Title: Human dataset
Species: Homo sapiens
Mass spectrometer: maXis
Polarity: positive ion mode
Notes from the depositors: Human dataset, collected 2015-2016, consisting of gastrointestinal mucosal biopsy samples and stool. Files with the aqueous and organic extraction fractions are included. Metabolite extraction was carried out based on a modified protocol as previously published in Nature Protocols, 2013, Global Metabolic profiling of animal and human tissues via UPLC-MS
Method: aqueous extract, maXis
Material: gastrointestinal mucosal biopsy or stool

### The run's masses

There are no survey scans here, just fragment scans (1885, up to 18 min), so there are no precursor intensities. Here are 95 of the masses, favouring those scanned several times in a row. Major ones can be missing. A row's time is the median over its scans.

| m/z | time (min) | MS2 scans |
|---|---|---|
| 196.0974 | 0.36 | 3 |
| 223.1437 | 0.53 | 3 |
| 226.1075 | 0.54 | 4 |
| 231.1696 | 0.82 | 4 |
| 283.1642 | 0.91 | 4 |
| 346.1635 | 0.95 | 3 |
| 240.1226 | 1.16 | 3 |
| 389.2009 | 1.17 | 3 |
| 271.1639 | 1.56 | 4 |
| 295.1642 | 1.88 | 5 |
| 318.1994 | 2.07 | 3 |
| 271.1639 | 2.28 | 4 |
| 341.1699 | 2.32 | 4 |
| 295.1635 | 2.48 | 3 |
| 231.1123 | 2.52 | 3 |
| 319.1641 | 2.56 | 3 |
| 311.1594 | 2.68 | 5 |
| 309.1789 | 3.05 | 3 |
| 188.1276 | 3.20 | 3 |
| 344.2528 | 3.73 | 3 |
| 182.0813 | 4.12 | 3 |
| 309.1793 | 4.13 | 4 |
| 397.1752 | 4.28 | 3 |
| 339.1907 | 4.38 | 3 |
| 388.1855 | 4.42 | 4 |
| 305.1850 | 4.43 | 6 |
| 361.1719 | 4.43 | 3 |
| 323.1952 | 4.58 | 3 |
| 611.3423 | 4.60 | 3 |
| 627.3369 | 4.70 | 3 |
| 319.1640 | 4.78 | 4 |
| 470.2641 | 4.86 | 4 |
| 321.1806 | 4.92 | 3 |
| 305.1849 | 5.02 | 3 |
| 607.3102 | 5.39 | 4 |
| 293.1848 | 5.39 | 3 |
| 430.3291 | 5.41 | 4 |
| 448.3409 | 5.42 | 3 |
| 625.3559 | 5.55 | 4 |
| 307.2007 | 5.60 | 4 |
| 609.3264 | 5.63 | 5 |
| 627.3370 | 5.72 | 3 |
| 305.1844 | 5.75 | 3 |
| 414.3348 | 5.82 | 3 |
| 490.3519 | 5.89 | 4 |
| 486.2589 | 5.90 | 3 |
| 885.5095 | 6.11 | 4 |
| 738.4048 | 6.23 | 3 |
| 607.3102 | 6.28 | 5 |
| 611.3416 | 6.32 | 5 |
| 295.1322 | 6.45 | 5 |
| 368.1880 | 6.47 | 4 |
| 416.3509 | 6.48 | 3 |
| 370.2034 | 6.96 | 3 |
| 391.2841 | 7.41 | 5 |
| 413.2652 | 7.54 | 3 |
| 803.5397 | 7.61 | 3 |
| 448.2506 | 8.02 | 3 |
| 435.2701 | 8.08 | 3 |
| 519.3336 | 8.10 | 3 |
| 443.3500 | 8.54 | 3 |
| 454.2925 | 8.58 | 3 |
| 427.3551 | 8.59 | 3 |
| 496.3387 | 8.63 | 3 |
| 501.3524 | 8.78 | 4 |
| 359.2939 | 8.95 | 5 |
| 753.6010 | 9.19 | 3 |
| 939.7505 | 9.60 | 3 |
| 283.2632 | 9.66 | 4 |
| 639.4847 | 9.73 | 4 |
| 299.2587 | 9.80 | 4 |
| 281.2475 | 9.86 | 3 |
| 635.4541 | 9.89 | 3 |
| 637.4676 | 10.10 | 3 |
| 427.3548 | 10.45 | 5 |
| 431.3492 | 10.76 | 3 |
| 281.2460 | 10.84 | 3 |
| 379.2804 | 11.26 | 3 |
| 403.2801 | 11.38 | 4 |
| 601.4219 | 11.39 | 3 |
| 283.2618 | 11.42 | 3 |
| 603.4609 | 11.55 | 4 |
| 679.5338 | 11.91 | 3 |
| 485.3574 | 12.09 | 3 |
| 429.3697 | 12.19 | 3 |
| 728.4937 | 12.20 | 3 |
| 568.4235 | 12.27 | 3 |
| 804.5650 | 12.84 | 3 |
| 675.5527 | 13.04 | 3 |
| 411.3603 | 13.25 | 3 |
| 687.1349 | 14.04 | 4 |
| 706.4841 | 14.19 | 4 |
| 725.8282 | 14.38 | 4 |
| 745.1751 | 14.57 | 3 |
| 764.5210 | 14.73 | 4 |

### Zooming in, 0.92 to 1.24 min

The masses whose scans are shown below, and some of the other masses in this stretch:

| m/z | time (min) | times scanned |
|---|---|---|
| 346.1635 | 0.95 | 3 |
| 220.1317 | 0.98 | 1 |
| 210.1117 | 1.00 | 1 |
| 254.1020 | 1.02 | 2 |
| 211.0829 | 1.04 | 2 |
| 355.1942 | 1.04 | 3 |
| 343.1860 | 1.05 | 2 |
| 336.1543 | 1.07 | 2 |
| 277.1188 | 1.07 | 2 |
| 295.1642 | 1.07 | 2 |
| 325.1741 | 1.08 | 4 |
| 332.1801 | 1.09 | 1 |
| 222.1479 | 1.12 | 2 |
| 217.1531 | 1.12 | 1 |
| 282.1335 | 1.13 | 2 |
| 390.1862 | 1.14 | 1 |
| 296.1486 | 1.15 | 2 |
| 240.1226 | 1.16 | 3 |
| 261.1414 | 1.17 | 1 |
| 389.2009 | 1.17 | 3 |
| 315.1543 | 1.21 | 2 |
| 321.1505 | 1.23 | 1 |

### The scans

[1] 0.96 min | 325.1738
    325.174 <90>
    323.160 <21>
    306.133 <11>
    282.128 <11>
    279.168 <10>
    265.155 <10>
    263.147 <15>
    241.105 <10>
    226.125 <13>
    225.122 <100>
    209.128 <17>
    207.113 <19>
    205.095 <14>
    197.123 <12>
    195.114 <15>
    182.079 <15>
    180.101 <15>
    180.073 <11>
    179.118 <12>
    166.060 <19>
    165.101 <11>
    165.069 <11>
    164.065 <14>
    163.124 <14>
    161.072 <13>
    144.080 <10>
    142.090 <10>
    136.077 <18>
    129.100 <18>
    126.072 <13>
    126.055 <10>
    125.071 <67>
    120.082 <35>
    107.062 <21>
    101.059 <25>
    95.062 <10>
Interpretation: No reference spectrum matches. Formula: undetermined. Precursor loses C2H4O2 to 265.155, C6H10O4 to 179.118, C6H10O5 to 163.124. Small ions: 126.055 C6H8NO2+.

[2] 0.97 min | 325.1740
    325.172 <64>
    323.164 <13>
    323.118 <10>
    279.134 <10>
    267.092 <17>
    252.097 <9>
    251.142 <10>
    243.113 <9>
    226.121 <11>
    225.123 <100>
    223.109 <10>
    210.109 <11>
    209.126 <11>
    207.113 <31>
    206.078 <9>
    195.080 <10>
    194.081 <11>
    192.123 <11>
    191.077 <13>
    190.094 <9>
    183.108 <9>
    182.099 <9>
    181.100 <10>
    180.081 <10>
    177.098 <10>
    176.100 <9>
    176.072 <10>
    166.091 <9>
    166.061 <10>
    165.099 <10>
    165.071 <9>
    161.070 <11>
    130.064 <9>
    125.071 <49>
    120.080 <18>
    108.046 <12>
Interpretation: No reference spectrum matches. Formula candidates: C16H25N2O5+, score 0.30. Small ions: 120.080 C8H10N+.

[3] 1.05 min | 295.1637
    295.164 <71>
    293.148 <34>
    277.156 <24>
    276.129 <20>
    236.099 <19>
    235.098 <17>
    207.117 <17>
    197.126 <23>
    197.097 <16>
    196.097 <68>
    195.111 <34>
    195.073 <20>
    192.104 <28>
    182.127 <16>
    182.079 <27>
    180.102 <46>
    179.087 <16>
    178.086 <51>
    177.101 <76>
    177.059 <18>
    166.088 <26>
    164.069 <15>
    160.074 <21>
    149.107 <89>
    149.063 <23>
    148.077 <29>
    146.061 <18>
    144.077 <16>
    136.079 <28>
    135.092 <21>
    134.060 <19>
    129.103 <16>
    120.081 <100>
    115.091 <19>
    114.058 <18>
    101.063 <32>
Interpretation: C15H23N2O4+; most likely C15H22N2O4 as [M+H]+. No structure assigned.

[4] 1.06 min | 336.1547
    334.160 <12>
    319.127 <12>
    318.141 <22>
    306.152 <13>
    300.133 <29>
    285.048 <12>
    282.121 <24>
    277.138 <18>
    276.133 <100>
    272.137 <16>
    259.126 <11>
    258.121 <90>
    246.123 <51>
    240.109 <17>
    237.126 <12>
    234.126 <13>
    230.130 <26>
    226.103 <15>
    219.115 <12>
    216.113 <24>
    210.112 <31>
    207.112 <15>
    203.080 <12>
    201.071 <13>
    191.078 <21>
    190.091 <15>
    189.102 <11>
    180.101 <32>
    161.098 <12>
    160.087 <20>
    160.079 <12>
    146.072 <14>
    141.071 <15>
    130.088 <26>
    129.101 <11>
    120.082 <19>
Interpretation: C16H22N3O5+; most likely C16H21N3O5 as [M+H]+. No structure assigned. Estimated probability 0.83.
Annotated peaks:
319.127 C16H19N2O5+ (loss of NH3)
300.133 C16H18N3O3+ (loss of 2 H2O)
282.121 C13H18N2O5+•
276.133 C14H18N3O3+ (loss of C2H4O2)
272.137 C12H20N2O5+•
258.121 C11H18N2O5+•
246.123 C13H16N3O2+ (loss of C3H6O3)
240.109 C11H16N2O4+•
237.126 C15H15N3+•
234.126 C14H18O3+•
230.130 C13H16N3O+
216.113 C12H14N3O+
210.112 C11H16NO3+
207.112 C11H15N2O2+
203.080 C11H11N2O2+
189.102 C11H13N2O+
180.101 C10H14NO2+
160.087 C9H10N3+
146.072 C8H8N3+
141.071 C11H9+

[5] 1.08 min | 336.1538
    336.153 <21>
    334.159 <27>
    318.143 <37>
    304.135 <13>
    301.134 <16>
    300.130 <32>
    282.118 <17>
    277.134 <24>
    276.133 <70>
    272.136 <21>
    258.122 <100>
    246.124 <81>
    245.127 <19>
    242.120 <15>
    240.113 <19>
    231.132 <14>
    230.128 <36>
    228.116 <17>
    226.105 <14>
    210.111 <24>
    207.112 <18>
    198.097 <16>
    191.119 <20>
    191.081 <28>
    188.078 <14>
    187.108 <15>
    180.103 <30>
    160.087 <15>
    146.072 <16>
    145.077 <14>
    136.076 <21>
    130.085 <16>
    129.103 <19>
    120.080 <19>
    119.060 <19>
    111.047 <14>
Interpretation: C16H22N3O5+; most likely C16H21N3O5 as [M+H]+. No structure assigned. Estimated probability 0.83.
Annotated peaks:
336.153 precursor
318.143 C16H20N3O4+ (loss of H2O)
276.133 C14H18N3O3+ (loss of C2H4O2)
272.136 C12H20N2O5+•
258.122 C11H18N2O5+•
246.124 C13H16N3O2+ (loss of C3H6O3)
240.113 C14H14N3O+
230.128 C13H16N3O+
228.116 C15H16O2+•
210.111 C11H16NO3+
207.112 C11H15N2O2+
191.119 C11H15N2O+
191.081 C10H11N2O2+
187.108 C8H15N2O3+
180.103 C10H14NO2+
160.087 C9H10N3+
146.072 C8H8N3+
136.076 C8H10NO+
129.103 C6H13N2O+
120.080 C8H10N+
119.060 C7H7N2+

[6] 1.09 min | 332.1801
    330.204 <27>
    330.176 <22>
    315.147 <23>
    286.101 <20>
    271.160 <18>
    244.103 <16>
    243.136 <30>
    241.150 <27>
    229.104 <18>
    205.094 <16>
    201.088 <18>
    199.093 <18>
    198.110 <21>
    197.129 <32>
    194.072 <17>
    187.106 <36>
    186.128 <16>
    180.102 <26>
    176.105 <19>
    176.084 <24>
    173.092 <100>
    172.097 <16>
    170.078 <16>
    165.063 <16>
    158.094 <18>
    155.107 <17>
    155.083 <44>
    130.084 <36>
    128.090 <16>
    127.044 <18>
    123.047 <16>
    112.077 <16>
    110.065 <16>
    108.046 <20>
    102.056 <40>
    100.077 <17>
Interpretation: Ion formula probably C14H26N3O6+.

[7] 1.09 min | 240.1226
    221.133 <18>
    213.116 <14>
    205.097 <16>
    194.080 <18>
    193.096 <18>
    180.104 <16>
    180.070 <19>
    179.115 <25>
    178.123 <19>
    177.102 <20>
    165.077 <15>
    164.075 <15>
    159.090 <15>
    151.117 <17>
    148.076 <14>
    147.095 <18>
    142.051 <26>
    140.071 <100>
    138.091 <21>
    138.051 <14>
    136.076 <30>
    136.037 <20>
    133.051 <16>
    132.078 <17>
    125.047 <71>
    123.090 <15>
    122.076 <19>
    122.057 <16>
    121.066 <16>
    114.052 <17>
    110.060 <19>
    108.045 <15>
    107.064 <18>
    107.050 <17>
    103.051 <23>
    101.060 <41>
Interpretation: C12H18NO4+; most likely C12H17NO4 as [M+H]+. No structure assigned.

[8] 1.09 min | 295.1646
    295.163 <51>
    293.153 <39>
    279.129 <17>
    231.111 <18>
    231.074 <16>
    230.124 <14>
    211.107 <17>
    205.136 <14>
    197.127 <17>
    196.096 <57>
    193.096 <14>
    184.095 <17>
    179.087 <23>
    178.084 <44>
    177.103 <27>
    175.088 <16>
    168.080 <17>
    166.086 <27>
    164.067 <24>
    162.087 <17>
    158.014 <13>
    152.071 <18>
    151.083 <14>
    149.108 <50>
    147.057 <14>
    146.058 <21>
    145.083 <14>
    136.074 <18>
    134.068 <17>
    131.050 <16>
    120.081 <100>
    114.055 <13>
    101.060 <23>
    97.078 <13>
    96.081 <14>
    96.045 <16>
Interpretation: C15H23N2O4+; most likely C15H22N2O4 as [M+H]+. No structure assigned. A better scan would help confirm this. Estimated probability 0.73.
Annotated peaks:
295.163 precursor
211.107 C10H15N2O3+ (loss of C5H8O)
196.096 C10H14NO3+ (loss of C5H9NO)
177.103 C10H13N2O+
168.080 C12H10N+
166.086 C9H12NO2+
152.071 C8H10NO2+
149.108 C9H13N2+
131.050 C9H7O+
120.081 C8H10N+
114.055 C5H8NO2+
101.060 C5H9O2+
96.081 C6H10N+
96.045 C5H6NO+

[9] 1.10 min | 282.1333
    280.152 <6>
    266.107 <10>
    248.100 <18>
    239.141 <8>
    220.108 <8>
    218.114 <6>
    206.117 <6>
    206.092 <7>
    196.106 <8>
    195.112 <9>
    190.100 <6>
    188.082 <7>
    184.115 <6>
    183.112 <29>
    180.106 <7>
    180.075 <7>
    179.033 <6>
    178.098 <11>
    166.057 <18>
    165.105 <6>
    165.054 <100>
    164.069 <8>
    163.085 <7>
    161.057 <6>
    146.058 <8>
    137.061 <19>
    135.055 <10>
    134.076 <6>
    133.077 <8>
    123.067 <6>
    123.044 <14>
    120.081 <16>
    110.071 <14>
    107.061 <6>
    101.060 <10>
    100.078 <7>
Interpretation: C14H20NO5+; most likely C14H19NO5 as [M+H]+. No structure assigned. Estimated probability 0.81.
Annotated peaks:
206.117 C12H16NO2+ (loss of C2H4O3)
179.033 C9H7O4+
178.098 C11H14O2+•
165.054 C9H9O3+
123.044 C7H7O2+
120.081 C8H10N+
101.060 C5H9O2+

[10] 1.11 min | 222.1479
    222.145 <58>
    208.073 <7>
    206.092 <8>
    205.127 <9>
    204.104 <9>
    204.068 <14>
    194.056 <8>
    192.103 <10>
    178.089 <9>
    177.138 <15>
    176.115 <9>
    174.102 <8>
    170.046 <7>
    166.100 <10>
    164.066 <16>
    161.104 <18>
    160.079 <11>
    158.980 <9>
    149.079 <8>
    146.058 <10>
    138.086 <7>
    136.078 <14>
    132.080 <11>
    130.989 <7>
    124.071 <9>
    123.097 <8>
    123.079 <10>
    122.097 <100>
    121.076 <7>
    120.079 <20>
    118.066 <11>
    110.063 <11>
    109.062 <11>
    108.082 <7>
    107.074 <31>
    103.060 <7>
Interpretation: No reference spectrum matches. Formula candidates: C13H20NO2+, score 0.23. Small ions: 122.097 C8H12N+, 118.066 C8H8N+.

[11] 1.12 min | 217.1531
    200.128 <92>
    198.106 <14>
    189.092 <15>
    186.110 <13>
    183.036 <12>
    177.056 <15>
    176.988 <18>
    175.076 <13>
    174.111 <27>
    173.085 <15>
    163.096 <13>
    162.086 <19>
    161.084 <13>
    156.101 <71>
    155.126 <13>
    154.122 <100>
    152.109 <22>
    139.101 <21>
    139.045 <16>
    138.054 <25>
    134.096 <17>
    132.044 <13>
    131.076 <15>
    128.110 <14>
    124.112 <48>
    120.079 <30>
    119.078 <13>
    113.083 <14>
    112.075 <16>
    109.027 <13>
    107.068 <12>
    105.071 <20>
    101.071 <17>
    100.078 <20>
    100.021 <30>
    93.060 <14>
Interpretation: Ion formula probably C10H21N2O3+. A better scan would help confirm this.

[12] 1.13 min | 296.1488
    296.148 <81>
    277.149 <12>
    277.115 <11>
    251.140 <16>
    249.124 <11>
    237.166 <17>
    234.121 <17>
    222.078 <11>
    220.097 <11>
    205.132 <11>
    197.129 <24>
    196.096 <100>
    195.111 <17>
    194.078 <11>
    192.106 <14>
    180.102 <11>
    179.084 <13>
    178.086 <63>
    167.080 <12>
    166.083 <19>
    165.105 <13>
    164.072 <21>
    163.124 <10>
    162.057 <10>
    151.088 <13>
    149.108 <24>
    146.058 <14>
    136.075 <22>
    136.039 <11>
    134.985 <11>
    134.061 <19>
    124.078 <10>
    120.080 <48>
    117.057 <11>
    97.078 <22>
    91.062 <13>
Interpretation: Ion formula probably C15H22NO5+. Estimated probability 0.63.
Annotated peaks:
296.148 precursor
220.097 C12H14NO3+ (loss of C3H8O2)
196.096 C10H14NO3+
180.102 C10H14NO2+
179.084 C14H11+
178.086 C10H12NO2+
136.075 C8H10NO+
136.039 C7H6NO2+
134.061 C8H8NO+
120.080 C8H10N+
117.057 C8H7N+•

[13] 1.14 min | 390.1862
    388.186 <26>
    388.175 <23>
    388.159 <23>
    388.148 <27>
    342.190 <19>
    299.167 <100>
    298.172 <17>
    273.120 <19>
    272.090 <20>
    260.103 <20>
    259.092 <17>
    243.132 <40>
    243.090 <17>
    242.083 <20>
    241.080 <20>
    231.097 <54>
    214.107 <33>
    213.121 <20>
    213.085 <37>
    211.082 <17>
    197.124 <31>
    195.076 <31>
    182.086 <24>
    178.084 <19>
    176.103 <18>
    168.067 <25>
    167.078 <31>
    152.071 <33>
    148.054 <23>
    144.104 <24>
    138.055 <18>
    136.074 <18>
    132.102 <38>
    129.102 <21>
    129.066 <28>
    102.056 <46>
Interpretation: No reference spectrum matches. Formula: undetermined. Small ions: 168.067 C8H10NO3+, 138.055 C7H8NO2+, 102.056 C4H8NO2+.

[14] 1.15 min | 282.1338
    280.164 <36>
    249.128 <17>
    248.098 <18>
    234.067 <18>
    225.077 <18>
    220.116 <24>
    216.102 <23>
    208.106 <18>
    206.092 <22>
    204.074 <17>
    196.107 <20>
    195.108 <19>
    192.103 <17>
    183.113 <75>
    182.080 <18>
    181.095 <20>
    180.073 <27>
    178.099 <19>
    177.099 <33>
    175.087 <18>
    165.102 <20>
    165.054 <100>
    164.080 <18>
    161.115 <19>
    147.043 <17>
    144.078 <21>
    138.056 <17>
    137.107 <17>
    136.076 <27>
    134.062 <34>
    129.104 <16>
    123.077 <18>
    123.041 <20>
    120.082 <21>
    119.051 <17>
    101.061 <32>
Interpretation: Composition C14H20NO5+; not identified further. A better scan would help confirm this.

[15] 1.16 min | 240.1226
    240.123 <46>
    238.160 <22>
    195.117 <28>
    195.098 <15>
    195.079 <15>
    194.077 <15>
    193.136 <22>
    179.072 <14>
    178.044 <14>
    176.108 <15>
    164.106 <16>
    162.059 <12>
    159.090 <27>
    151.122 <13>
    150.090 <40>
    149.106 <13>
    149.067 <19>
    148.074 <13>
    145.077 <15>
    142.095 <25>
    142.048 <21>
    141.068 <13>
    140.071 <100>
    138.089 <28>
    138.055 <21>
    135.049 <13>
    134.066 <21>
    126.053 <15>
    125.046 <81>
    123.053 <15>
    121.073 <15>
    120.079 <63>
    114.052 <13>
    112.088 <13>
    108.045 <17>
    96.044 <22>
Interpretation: Ion formula probably C12H18NO4+. A better scan would help confirm this.

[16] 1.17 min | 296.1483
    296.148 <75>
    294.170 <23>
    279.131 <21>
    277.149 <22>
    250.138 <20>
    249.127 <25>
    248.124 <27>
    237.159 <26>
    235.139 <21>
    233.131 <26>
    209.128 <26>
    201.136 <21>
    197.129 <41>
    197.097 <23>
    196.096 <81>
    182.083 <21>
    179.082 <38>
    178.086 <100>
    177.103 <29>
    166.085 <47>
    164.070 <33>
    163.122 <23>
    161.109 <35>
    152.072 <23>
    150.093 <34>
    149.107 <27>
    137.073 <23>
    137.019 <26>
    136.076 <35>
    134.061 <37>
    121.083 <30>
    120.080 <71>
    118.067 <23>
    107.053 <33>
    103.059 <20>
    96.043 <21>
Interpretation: C15H22NO5+; most likely C15H21NO5 as [M+H]+. No structure assigned.

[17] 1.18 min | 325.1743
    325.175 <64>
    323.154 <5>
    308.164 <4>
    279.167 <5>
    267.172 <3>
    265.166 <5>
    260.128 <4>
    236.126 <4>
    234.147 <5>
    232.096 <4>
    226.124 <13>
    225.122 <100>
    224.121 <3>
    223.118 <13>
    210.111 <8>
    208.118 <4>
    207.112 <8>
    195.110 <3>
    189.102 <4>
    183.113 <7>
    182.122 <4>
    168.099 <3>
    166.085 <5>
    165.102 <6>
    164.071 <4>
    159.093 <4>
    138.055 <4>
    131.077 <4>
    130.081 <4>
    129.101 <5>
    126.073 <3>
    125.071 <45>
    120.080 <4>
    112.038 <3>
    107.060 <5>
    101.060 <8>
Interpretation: Ion formula probably C16H25N2O5+. Estimated probability 0.59.
Annotated peaks:
325.175 precursor
225.122 C11H17N2O3+
207.112 C11H15N2O2+
183.113 C9H15N2O2+
165.102 C9H13N2O+
125.071 C6H9N2O+
107.060 C6H7N2+
101.060 C5H9O2+

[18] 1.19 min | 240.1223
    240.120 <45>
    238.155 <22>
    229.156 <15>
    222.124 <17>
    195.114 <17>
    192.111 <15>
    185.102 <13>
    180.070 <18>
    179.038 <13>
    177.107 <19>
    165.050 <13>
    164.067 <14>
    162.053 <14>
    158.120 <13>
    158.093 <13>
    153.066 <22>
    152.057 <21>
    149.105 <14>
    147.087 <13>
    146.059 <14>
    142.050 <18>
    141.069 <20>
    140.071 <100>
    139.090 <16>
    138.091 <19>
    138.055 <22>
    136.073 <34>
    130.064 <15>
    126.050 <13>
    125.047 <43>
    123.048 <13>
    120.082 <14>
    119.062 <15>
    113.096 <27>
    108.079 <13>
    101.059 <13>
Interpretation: C12H18NO4+; most likely C12H17NO4 as [M+H]+. No structure assigned.

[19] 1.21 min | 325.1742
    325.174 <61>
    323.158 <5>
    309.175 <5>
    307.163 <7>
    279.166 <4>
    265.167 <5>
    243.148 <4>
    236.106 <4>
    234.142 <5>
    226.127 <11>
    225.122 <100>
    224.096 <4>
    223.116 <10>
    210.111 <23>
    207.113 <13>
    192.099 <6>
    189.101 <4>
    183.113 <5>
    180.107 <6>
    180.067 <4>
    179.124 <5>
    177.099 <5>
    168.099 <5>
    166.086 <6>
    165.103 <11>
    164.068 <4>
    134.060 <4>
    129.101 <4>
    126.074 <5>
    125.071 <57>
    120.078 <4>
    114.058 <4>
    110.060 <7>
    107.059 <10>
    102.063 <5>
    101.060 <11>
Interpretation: C16H25N2O5+; most likely C16H24N2O5 as [M+H]+. No structure assigned.

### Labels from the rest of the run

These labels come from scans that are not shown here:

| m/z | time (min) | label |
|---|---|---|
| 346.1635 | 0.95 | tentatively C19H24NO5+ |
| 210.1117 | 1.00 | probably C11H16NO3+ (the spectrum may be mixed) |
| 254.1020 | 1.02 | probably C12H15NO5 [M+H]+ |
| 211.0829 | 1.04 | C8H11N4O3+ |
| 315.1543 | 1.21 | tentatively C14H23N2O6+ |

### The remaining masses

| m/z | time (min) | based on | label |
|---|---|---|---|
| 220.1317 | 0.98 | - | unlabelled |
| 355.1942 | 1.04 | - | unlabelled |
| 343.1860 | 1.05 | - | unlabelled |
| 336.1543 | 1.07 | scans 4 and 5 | probably C16H21N3O5 [M+H]+ |
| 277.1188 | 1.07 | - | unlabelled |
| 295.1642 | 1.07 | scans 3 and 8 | probably C15H22N2O4 [M+H]+ |
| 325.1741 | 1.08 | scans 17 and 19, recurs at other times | probably C16H24N2O5 [M+H]+ (perhaps background, or a peak's tail) |
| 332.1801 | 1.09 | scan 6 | tentatively C14H26N3O6+ |
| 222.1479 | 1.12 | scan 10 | unlabelled |
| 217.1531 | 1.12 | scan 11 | tentatively C10H21N2O3+ |
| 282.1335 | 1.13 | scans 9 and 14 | probably C14H19NO5 [M+H]+ |
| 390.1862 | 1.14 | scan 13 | unlabelled |
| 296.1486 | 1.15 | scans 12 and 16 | probably C15H21NO5 [M+H]+ |
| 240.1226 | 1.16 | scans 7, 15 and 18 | probably C12H17NO4 [M+H]+ |
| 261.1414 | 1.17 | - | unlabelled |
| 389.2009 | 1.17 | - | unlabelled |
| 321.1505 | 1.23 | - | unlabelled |